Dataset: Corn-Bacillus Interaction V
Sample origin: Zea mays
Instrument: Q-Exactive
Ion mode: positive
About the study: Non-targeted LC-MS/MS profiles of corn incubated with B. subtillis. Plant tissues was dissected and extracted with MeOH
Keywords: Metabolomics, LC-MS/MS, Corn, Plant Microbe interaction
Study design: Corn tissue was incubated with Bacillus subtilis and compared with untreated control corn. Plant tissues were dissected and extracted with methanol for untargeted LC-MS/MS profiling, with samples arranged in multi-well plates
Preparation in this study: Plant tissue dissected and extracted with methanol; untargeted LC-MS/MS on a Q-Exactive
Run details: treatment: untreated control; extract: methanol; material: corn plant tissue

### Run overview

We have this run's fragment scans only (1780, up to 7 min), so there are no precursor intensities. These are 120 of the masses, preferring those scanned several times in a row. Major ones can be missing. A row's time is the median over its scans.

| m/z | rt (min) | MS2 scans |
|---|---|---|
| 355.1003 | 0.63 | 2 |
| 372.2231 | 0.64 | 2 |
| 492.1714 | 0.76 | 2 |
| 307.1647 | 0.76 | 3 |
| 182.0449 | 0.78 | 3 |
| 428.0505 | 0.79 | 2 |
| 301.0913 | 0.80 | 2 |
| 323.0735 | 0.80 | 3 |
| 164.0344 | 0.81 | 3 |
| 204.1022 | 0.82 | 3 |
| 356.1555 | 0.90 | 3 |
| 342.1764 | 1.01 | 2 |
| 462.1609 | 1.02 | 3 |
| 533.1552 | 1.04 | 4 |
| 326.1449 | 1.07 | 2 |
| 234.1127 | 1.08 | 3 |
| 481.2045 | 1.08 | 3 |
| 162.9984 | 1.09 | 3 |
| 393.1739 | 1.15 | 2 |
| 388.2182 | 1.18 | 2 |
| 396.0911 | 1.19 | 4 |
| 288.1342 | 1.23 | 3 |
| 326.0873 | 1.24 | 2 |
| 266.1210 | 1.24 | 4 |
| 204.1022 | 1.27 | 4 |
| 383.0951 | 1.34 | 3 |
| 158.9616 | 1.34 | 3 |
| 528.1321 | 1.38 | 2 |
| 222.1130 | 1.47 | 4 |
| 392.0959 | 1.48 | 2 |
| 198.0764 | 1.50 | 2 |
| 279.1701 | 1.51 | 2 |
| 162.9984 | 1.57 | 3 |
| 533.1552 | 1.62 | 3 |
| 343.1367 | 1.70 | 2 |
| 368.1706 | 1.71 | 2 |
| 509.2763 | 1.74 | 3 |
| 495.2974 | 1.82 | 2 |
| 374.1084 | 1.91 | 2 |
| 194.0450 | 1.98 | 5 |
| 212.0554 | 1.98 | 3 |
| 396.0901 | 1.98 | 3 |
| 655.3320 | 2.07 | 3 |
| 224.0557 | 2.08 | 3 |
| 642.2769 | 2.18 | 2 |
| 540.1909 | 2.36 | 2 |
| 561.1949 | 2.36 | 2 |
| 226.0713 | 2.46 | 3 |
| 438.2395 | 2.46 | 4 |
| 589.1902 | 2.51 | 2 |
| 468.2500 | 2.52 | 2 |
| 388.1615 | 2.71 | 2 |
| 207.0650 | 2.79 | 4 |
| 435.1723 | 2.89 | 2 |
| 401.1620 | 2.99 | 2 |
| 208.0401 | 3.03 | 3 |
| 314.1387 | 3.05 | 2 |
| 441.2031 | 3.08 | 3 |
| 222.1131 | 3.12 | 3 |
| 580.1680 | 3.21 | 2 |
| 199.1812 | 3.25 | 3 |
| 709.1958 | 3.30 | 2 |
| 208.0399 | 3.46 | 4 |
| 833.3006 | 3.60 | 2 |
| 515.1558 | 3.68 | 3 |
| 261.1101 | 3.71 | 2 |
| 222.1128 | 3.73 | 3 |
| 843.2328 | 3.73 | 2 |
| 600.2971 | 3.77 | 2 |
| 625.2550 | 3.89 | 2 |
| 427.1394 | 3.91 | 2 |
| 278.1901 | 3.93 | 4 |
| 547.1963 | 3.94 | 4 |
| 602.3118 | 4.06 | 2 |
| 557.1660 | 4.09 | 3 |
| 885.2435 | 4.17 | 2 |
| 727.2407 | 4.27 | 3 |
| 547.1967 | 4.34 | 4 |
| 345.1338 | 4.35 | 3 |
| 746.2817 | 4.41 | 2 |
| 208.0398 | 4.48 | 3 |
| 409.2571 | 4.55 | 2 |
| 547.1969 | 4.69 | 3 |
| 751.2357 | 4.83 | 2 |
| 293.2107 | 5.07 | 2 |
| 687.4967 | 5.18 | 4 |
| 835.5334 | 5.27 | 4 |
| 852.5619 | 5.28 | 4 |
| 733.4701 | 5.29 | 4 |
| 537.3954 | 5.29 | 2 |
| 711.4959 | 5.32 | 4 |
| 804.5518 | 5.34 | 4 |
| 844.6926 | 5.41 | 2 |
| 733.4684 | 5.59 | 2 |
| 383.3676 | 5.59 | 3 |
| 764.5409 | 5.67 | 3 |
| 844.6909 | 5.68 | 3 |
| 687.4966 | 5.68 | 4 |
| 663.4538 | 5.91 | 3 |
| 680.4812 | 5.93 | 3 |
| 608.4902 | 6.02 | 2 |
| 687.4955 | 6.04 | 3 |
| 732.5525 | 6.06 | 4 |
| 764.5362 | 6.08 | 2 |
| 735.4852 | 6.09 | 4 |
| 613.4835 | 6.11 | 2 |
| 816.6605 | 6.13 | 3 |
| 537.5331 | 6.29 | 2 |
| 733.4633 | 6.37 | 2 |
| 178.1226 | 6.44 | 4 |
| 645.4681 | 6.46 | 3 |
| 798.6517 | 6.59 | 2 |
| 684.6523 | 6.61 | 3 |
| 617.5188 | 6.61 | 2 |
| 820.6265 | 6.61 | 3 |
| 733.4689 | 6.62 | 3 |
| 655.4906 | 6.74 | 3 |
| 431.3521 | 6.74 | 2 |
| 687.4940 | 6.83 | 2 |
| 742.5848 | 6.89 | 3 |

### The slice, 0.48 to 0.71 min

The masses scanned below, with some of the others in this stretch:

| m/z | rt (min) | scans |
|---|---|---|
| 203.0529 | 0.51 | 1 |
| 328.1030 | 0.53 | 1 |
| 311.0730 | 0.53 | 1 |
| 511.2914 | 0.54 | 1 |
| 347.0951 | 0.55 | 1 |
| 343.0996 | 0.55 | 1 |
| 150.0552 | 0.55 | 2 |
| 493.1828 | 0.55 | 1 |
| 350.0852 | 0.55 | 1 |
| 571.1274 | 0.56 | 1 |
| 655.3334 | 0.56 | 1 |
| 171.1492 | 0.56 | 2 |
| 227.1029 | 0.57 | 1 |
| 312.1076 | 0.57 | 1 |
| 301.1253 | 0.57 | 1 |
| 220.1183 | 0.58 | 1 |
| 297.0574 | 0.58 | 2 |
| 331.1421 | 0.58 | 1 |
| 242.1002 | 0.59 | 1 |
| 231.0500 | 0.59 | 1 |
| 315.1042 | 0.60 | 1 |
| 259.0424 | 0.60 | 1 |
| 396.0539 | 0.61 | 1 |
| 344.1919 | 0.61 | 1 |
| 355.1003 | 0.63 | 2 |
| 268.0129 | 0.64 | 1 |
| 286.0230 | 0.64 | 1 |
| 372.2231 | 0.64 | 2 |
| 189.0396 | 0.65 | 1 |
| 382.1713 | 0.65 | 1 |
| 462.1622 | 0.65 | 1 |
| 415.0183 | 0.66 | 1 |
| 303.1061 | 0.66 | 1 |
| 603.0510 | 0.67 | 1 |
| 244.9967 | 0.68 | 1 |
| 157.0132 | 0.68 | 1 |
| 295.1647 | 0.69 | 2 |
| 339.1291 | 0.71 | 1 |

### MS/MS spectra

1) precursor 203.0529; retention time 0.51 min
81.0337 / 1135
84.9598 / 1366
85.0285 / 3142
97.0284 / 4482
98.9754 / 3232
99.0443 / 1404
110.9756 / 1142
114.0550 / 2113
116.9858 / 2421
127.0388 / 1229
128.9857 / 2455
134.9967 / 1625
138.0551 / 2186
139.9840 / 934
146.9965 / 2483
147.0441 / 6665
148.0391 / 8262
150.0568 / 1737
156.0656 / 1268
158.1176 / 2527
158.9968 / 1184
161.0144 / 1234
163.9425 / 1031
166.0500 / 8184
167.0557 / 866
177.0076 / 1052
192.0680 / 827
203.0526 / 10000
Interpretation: Ion formula probably C6H12NaO6+. This scan alone may not settle the call. Some main peaks are unassigned, so the spectrum may be mixed.

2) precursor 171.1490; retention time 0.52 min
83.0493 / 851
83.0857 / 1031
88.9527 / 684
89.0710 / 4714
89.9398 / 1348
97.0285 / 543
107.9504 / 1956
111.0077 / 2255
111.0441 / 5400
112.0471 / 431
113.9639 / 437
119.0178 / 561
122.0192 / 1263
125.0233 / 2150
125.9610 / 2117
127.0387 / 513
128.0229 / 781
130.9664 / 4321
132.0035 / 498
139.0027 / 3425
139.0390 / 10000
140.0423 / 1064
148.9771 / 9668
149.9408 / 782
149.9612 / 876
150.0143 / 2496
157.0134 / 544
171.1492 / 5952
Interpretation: Ion formula probably C9H19N2O+. Some main peaks are unassigned, so the spectrum may be mixed.

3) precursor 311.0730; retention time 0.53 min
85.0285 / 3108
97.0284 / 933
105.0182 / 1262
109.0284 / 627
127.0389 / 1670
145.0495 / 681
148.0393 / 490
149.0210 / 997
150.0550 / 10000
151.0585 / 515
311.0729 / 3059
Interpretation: Ion formula probably C12H16NaO8+. May be an in-source fragment. Some main peaks are unassigned, so the spectrum may be mixed.

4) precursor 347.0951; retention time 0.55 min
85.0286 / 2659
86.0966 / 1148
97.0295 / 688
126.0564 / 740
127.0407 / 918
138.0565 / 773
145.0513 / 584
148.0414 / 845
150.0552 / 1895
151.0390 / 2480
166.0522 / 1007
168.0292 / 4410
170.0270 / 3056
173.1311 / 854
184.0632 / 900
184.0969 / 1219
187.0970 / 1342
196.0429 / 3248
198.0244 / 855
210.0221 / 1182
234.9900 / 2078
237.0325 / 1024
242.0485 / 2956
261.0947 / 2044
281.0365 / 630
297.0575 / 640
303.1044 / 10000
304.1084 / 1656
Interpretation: Losses from the precursor: CO2 to 303.1044, C3H2O3 to 261.0947. Low-mass fragments fit 86.0966 C5H12N+, 85.0286 C4H5O2+. No confident formula. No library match.

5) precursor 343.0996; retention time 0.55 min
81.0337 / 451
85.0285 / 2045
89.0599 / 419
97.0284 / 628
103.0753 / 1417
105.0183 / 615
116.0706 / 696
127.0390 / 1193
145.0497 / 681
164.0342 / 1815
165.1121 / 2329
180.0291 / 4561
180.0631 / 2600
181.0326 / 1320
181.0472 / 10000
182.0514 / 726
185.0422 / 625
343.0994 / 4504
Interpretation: Ion formula probably C13H20NaO9+. Confidence 0.65.
Assigned peaks: 343.0994 precursor; 185.0422 C6H10NaO5+; 181.0472 C7H10NaO4+; 165.1121 C7H17O4+; 145.0497 C6H9O4+; 127.0390 C6H7O3+; 105.0183 C3H5O4+; 103.0753 C5H11O2+; 97.0284 C5H5O2+; 89.0599 C4H9O2+; 85.0285 C4H5O2+; 81.0337 C5H5O+

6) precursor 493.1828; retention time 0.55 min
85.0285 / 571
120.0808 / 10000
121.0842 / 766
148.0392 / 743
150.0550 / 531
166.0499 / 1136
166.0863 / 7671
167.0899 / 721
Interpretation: Low-mass fragments fit 120.0808 C8H10N+, 85.0285 C4H5O2+. Commonly read as 120.0808 (phenylalanine immonium), though other structures fit. No confident formula. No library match.

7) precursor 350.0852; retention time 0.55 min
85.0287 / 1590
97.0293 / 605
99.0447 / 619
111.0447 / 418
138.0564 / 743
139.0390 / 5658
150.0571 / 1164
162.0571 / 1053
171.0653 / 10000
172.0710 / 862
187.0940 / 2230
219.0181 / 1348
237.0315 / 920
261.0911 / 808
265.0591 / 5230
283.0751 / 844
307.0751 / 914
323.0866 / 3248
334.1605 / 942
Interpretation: Low-mass fragments fit 139.0390 C7H7O3+, 99.0447 C5H7O2+, 85.0287 C4H5O2+. No confident formula. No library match.

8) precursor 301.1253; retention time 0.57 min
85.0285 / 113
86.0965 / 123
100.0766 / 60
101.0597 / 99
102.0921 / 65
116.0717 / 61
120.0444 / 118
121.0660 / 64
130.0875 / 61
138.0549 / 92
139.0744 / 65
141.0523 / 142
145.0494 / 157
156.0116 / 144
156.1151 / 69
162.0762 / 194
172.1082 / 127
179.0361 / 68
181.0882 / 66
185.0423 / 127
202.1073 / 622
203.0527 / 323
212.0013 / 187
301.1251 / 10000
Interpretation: Low-mass fragments fit 172.1082 C7H14N3O2+, 138.0549 C7H8NO2+, 101.0597 C5H9O2+, 86.0965 C5H12N+, 85.0285 C4H5O2+. Commonly read as 86.0965 (leucine or isoleucine immonium), though other structures fit. No confident formula. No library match.

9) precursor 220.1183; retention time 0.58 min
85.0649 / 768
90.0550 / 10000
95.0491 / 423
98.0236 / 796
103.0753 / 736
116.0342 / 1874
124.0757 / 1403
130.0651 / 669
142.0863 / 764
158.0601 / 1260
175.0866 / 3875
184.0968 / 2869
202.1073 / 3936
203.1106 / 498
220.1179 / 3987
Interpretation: Likely pantothenic acid, CC(C)(CO)C(O)C(=O)NCCC(=O)O (C9H17NO5, [M+H]+). Confidence 0.87.
Possible structures for C9H17NO5 [M+H]+ (probability): pantothenic acid, CC(C)(CO)C(O)C(=O)NCCC(=O)O, p=87%; something else, p=13%
Assigned peaks: 220.1179 precursor; 202.1073 C9H16NO4+ loss of H2O; 184.0968 C9H14NO3+ loss of 2 H2O; 142.0863 C7H12NO2+ loss of C2H6O3; 130.0651 C9H8N+; 124.0757 C7H10NO+; 116.0342 C4H6NO3+ (*C(=O)NCCC(=O)O); 103.0753 C5H11O2+ (*C(O)C(C)(C)CO); 98.0236 C4H4NO2+; 95.0491 C6H7O+; 90.0550 C3H8NO2+; 85.0649 C5H9O+

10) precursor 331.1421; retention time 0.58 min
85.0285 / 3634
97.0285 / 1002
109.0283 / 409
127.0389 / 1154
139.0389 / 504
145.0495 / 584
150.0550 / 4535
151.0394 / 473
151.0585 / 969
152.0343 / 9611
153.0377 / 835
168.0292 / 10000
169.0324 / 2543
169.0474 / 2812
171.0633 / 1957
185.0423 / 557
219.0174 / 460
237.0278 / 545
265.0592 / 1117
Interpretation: Low-mass fragments fit 139.0389 C7H7O3+, 127.0389 C6H7O3+, 97.0285 C5H5O2+, 85.0285 C4H5O2+. No confident formula. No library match.

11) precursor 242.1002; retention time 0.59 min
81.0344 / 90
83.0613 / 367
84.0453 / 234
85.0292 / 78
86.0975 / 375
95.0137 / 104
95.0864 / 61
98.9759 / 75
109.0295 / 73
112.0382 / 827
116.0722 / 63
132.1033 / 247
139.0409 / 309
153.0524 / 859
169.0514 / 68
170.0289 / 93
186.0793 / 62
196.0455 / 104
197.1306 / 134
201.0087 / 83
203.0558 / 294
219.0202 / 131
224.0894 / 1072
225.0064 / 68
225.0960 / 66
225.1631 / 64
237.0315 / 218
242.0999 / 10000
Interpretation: Appears at about the same time as scan 9, and together they fit one molecule, C9H17NO5, as [M+H]+ there and [M+Na]+ here. The ion is then C9H17NNaO5+.

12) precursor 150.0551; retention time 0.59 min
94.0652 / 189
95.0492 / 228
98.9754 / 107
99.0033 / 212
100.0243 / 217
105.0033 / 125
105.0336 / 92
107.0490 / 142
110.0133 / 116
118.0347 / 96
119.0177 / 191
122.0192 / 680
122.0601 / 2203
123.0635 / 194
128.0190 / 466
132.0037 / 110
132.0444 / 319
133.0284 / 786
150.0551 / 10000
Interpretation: C8H8NO2+; most likely C8H7NO2 as [M+H]+. No structure assigned. Confidence 0.77.
Assigned peaks: 150.0551 precursor; 133.0284 C8H5O2+ loss of NH3; 132.0444 C8H6NO+ loss of H2O; 122.0601 C7H8NO+ loss of CO; 107.0490 C7H7O+ loss of HNCO; 105.0336 C7H5O+ loss of CH3NO; 95.0492 C6H7O+ loss of C2HNO; 94.0652 C6H8N+ loss of C2O2

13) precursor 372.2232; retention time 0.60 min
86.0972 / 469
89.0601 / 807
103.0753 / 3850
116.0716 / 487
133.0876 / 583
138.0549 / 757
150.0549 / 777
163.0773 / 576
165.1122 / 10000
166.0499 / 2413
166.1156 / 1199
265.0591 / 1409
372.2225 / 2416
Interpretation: Low-mass fragments fit 138.0549 C7H8NO2+, 103.0753 C5H11O2+, 89.0601 C4H9O2+. Formula candidates: C15H34NO9+ 0.45. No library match.

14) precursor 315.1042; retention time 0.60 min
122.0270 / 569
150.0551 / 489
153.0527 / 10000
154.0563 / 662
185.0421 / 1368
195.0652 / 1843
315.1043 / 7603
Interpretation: C12H20NaO8+; most likely C12H20O8 as [M+Na]+. No structure assigned. This scan alone may not settle the call. Confidence 0.70.
Assigned peaks: 315.1043 precursor; 195.0652 C10H11O4+; 185.0421 C6H10NaO5+; 153.0527 C6H10NaO3+

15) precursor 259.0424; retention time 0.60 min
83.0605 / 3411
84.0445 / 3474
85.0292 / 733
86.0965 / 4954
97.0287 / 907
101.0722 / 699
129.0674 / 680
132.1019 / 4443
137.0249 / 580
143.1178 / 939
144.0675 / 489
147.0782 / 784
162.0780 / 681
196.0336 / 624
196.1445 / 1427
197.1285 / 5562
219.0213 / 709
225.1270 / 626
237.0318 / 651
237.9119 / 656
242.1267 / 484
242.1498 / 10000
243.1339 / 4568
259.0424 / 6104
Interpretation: Low-mass fragments fit 97.0287 C5H5O2+, 84.0445 C4H6NO+. Commonly read as 84.0445 (glutamate or glutamine fragment), though other structures fit. No confident formula. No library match.

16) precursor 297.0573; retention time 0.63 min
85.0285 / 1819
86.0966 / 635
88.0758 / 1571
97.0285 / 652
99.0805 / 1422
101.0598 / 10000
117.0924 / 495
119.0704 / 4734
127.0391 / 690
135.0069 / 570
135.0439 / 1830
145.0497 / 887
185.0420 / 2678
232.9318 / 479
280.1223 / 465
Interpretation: C11H14NaO8+; most likely C11H14O8 as [M+Na]+. No structure assigned. This scan alone may not settle the call. Confidence 0.70.
Possible structures for C11H14O8 [M+Na]+ (probability): O=C(OC1OC(CO)C(O)C(O)C1O)c1ccco1 (in silico), p=8%; Erigeroside, O=c1ccocc1OC1OC(CO)C(O)C(O)C1O, p=3%; something else, p=89%
Assigned peaks: 185.0420 C6H10NaO5+; 145.0497 C6H9O4+; 135.0439 C8H7O2+; 127.0391 C6H7O3+; 119.0704 C5H11O3+; 101.0598 C5H9O2+; 99.0805 C6H11O+; 97.0285 C5H5O2+; 85.0285 C4H5O2+

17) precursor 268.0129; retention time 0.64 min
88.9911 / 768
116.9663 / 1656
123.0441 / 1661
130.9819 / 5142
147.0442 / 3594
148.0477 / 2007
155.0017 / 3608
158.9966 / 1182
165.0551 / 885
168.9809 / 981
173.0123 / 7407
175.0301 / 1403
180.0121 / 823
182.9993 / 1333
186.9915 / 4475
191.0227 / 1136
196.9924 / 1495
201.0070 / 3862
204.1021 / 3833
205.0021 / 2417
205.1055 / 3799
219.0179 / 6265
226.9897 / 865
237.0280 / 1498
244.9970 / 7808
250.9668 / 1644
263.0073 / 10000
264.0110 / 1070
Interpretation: Low-mass fragments fit 123.0441 C7H7O2+. No confident formula. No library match.

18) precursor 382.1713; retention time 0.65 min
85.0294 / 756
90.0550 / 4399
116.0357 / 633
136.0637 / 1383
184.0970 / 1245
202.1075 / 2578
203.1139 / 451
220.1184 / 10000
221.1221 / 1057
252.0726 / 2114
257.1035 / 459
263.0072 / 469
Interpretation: [M+H]+ of C15H27NO10; a weak lead is CC(C)(COC1OC(CO)C(O)C(O)C1O)C(O)C(=O)NCCC(=O)O or something close to it. Confidence 0.55.
Possible structures for C15H27NO10 [M+H]+ (probability): CC(C)(COC1OC(CO)C(O)C(O)C1O)C(O)C(=O)NCCC(=O)O, p=23%; something else, p=77%
Assigned peaks: 252.0726 C8H14NO8+; 220.1184 C9H18NO5+; 202.1075 C9H16NO4+; 184.0970 C9H14NO3+; 90.0550 C3H8NO2+; 85.0294 C4H5O2+

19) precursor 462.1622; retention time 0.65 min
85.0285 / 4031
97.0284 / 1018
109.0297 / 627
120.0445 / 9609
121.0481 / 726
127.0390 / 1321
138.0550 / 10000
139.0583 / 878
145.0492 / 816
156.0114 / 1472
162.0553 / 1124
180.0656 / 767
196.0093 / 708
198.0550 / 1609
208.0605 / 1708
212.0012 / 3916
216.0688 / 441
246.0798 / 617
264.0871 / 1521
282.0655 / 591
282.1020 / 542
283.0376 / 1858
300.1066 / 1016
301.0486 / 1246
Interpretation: C19H28NO12+; most likely C19H27NO12 as [M+H]+. No structure assigned. Confidence 0.96.
Assigned peaks: 300.1066 C13H18NO7+; 264.0871 C13H14NO5+; 208.0605 C10H10NO4+; 198.0550 C12H8NO2+; 196.0093 C4H6NO8+; 180.0656 C9H10NO3+; 162.0553 C9H8NO2+; 145.0492 C6H9O4+; 138.0550 C7H8NO2+; 127.0390 C6H7O3+; 120.0445 C7H6NO+; 97.0284 C5H5O2+; 85.0285 C4H5O2+

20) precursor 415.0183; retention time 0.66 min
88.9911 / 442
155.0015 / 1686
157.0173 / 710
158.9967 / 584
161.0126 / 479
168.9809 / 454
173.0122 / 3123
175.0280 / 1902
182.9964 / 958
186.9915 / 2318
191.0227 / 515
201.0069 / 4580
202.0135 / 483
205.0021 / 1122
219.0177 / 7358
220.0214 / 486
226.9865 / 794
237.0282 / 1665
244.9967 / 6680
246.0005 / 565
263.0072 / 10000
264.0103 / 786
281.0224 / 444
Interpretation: Likely metal adduct ion. Confidence 0.69.

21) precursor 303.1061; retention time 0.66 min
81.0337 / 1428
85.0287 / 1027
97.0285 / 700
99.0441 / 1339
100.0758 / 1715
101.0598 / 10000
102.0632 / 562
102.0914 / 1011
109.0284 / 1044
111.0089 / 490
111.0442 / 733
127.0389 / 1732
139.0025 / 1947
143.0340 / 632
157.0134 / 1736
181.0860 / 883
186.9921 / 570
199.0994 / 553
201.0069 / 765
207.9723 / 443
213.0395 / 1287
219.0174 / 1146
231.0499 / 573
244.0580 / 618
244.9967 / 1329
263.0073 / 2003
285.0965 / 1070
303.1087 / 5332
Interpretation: Ion formula probably C13H19O8+. This ion alone may not settle the call. Confidence 0.57.
Assigned peaks: 303.1087 precursor; 285.0965 C13H17O7+ loss of H2O; 231.0499 C9H11O7+ loss of C4H8O; 213.0395 C9H9O6+ loss of C4H10O2; 181.0860 C10H13O3+; 157.0134 C6H5O5+; 143.0340 C6H7O4+; 127.0389 C6H7O3+; 111.0442 C6H7O2+; 109.0284 C6H5O2+; 101.0598 C5H9O2+; 99.0441 C5H7O2+; 97.0285 C5H5O2+; 85.0287 C4H5O2+; 81.0337 C5H5O+

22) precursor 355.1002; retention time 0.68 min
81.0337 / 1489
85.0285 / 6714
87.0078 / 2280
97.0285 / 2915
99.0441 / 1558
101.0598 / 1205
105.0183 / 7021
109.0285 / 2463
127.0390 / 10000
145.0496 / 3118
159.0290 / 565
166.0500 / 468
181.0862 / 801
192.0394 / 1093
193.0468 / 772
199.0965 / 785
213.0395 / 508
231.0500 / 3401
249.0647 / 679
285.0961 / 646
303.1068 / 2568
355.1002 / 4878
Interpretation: C14H20NaO9+; most likely C14H20O9 as [M+Na]+. No structure assigned. Confidence 0.89.
Possible structures for C14H20O9 [M+Na]+ (probability): Koaburaside, COc1cc(OC2OC(CO)C(O)C(O)C2O)cc(OC)c1O, p=8%; Leonuriside A, COc1cc(O)cc(OC)c1OC1OC(CO)C(O)C(O)C1O, p=4%; something else, p=88%
Assigned peaks: 355.1002 precursor; 303.1068 C13H19O8+ loss of CHNaO; 285.0961 C13H17O7+ loss of CH3NaO2; 231.0500 C9H11O7+; 213.0395 C9H9O6+; 199.0965 C10H15O4+; 193.0468 C8H10NaO4+; 192.0394 C8H9NaO4+•; 181.0862 C10H13O3+; 159.0290 C6H7O5+; 145.0496 C6H9O4+; 127.0390 C6H7O3+; 109.0285 C6H5O2+; 105.0183 C3H5O4+; 101.0598 C5H9O2+; 99.0441 C5H7O2+; 97.0285 C5H5O2+; 87.0078 C3H3O3+; 85.0285 C4H5O2+; 81.0337 C5H5O+

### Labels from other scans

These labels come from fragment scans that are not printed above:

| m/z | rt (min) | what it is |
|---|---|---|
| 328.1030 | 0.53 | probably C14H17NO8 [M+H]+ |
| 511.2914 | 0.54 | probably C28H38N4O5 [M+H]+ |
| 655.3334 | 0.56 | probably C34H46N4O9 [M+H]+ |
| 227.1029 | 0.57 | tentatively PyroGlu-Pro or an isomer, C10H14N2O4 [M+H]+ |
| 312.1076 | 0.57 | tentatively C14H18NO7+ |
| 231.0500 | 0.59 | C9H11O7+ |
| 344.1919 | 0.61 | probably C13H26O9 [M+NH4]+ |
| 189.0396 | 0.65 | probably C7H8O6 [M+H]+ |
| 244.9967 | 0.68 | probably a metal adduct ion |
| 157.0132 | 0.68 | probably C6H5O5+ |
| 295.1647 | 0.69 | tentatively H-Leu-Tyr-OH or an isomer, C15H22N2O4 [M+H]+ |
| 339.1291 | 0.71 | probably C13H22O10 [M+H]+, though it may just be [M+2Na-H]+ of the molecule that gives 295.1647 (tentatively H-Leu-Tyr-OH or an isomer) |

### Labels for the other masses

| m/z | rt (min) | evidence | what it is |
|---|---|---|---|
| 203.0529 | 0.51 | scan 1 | tentatively C6H12NaO6+ (the spectrum may be mixed) |
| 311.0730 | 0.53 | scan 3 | tentatively C12H16NaO8+ (the spectrum may be mixed) |
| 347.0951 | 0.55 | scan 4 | no label |
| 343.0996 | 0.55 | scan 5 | tentatively C13H20NaO9+ |
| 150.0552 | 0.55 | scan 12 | probably C8H7NO2 [M+H]+ |
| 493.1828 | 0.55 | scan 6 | no label |
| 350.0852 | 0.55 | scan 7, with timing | probably [M+Na]+ of the molecule that gives 328.1030 (C14H17NO8) |
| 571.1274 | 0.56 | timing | probably [2M+Na]+ of the molecule that gives 297.0574 (C11H14O8) |
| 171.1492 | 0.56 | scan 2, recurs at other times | tentatively C9H19N2O+ (the spectrum may be mixed) (perhaps background, or a peak's tail) |
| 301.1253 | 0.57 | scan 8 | no label |
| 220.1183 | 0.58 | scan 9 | likely pantothenic acid, C9H17NO5 [M+H]+ |
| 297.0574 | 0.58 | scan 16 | probably C11H14O8 [M+Na]+ |
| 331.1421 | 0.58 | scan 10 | no label |
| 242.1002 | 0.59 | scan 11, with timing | probably [M+Na]+ of the molecule that gives 220.1183 (likely pantothenic acid) |
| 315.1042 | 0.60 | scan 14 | probably C12H20O8 [M+Na]+ |
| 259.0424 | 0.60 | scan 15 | no label |
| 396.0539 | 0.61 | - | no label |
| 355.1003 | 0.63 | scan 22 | probably C14H20O9 [M+Na]+ |
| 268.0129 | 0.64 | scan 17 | no label |
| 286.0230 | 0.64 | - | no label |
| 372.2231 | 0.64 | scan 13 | no label |
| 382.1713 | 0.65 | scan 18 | tentatively CC(C)(COC1OC(CO)C(O)C(O)C1O)C(O)C(=O)NCCC(=O)O or an isomer, C15H27NO10 [M+H]+ |
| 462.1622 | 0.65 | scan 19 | probably C19H27NO12 [M+H]+ |
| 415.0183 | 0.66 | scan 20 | probably a metal adduct ion |
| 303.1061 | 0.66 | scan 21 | tentatively C13H19O8+ |
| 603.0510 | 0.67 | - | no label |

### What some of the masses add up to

- At 0.53 min, 2 masses probably come from one molecule, C14H17NO8: 328.1030 [M+H]+ and 350.0852 [M+Na]+.
- At 0.58 min, 2 masses probably come from one molecule, likely pantothenic acid (C9H17NO5): 220.1183 [M+H]+ and 242.1002 [M+Na]+.
- At 0.58 min, 2 masses probably come from one molecule, C11H14O8: 297.0574 [M+Na]+ and 571.1274 [2M+Na]+.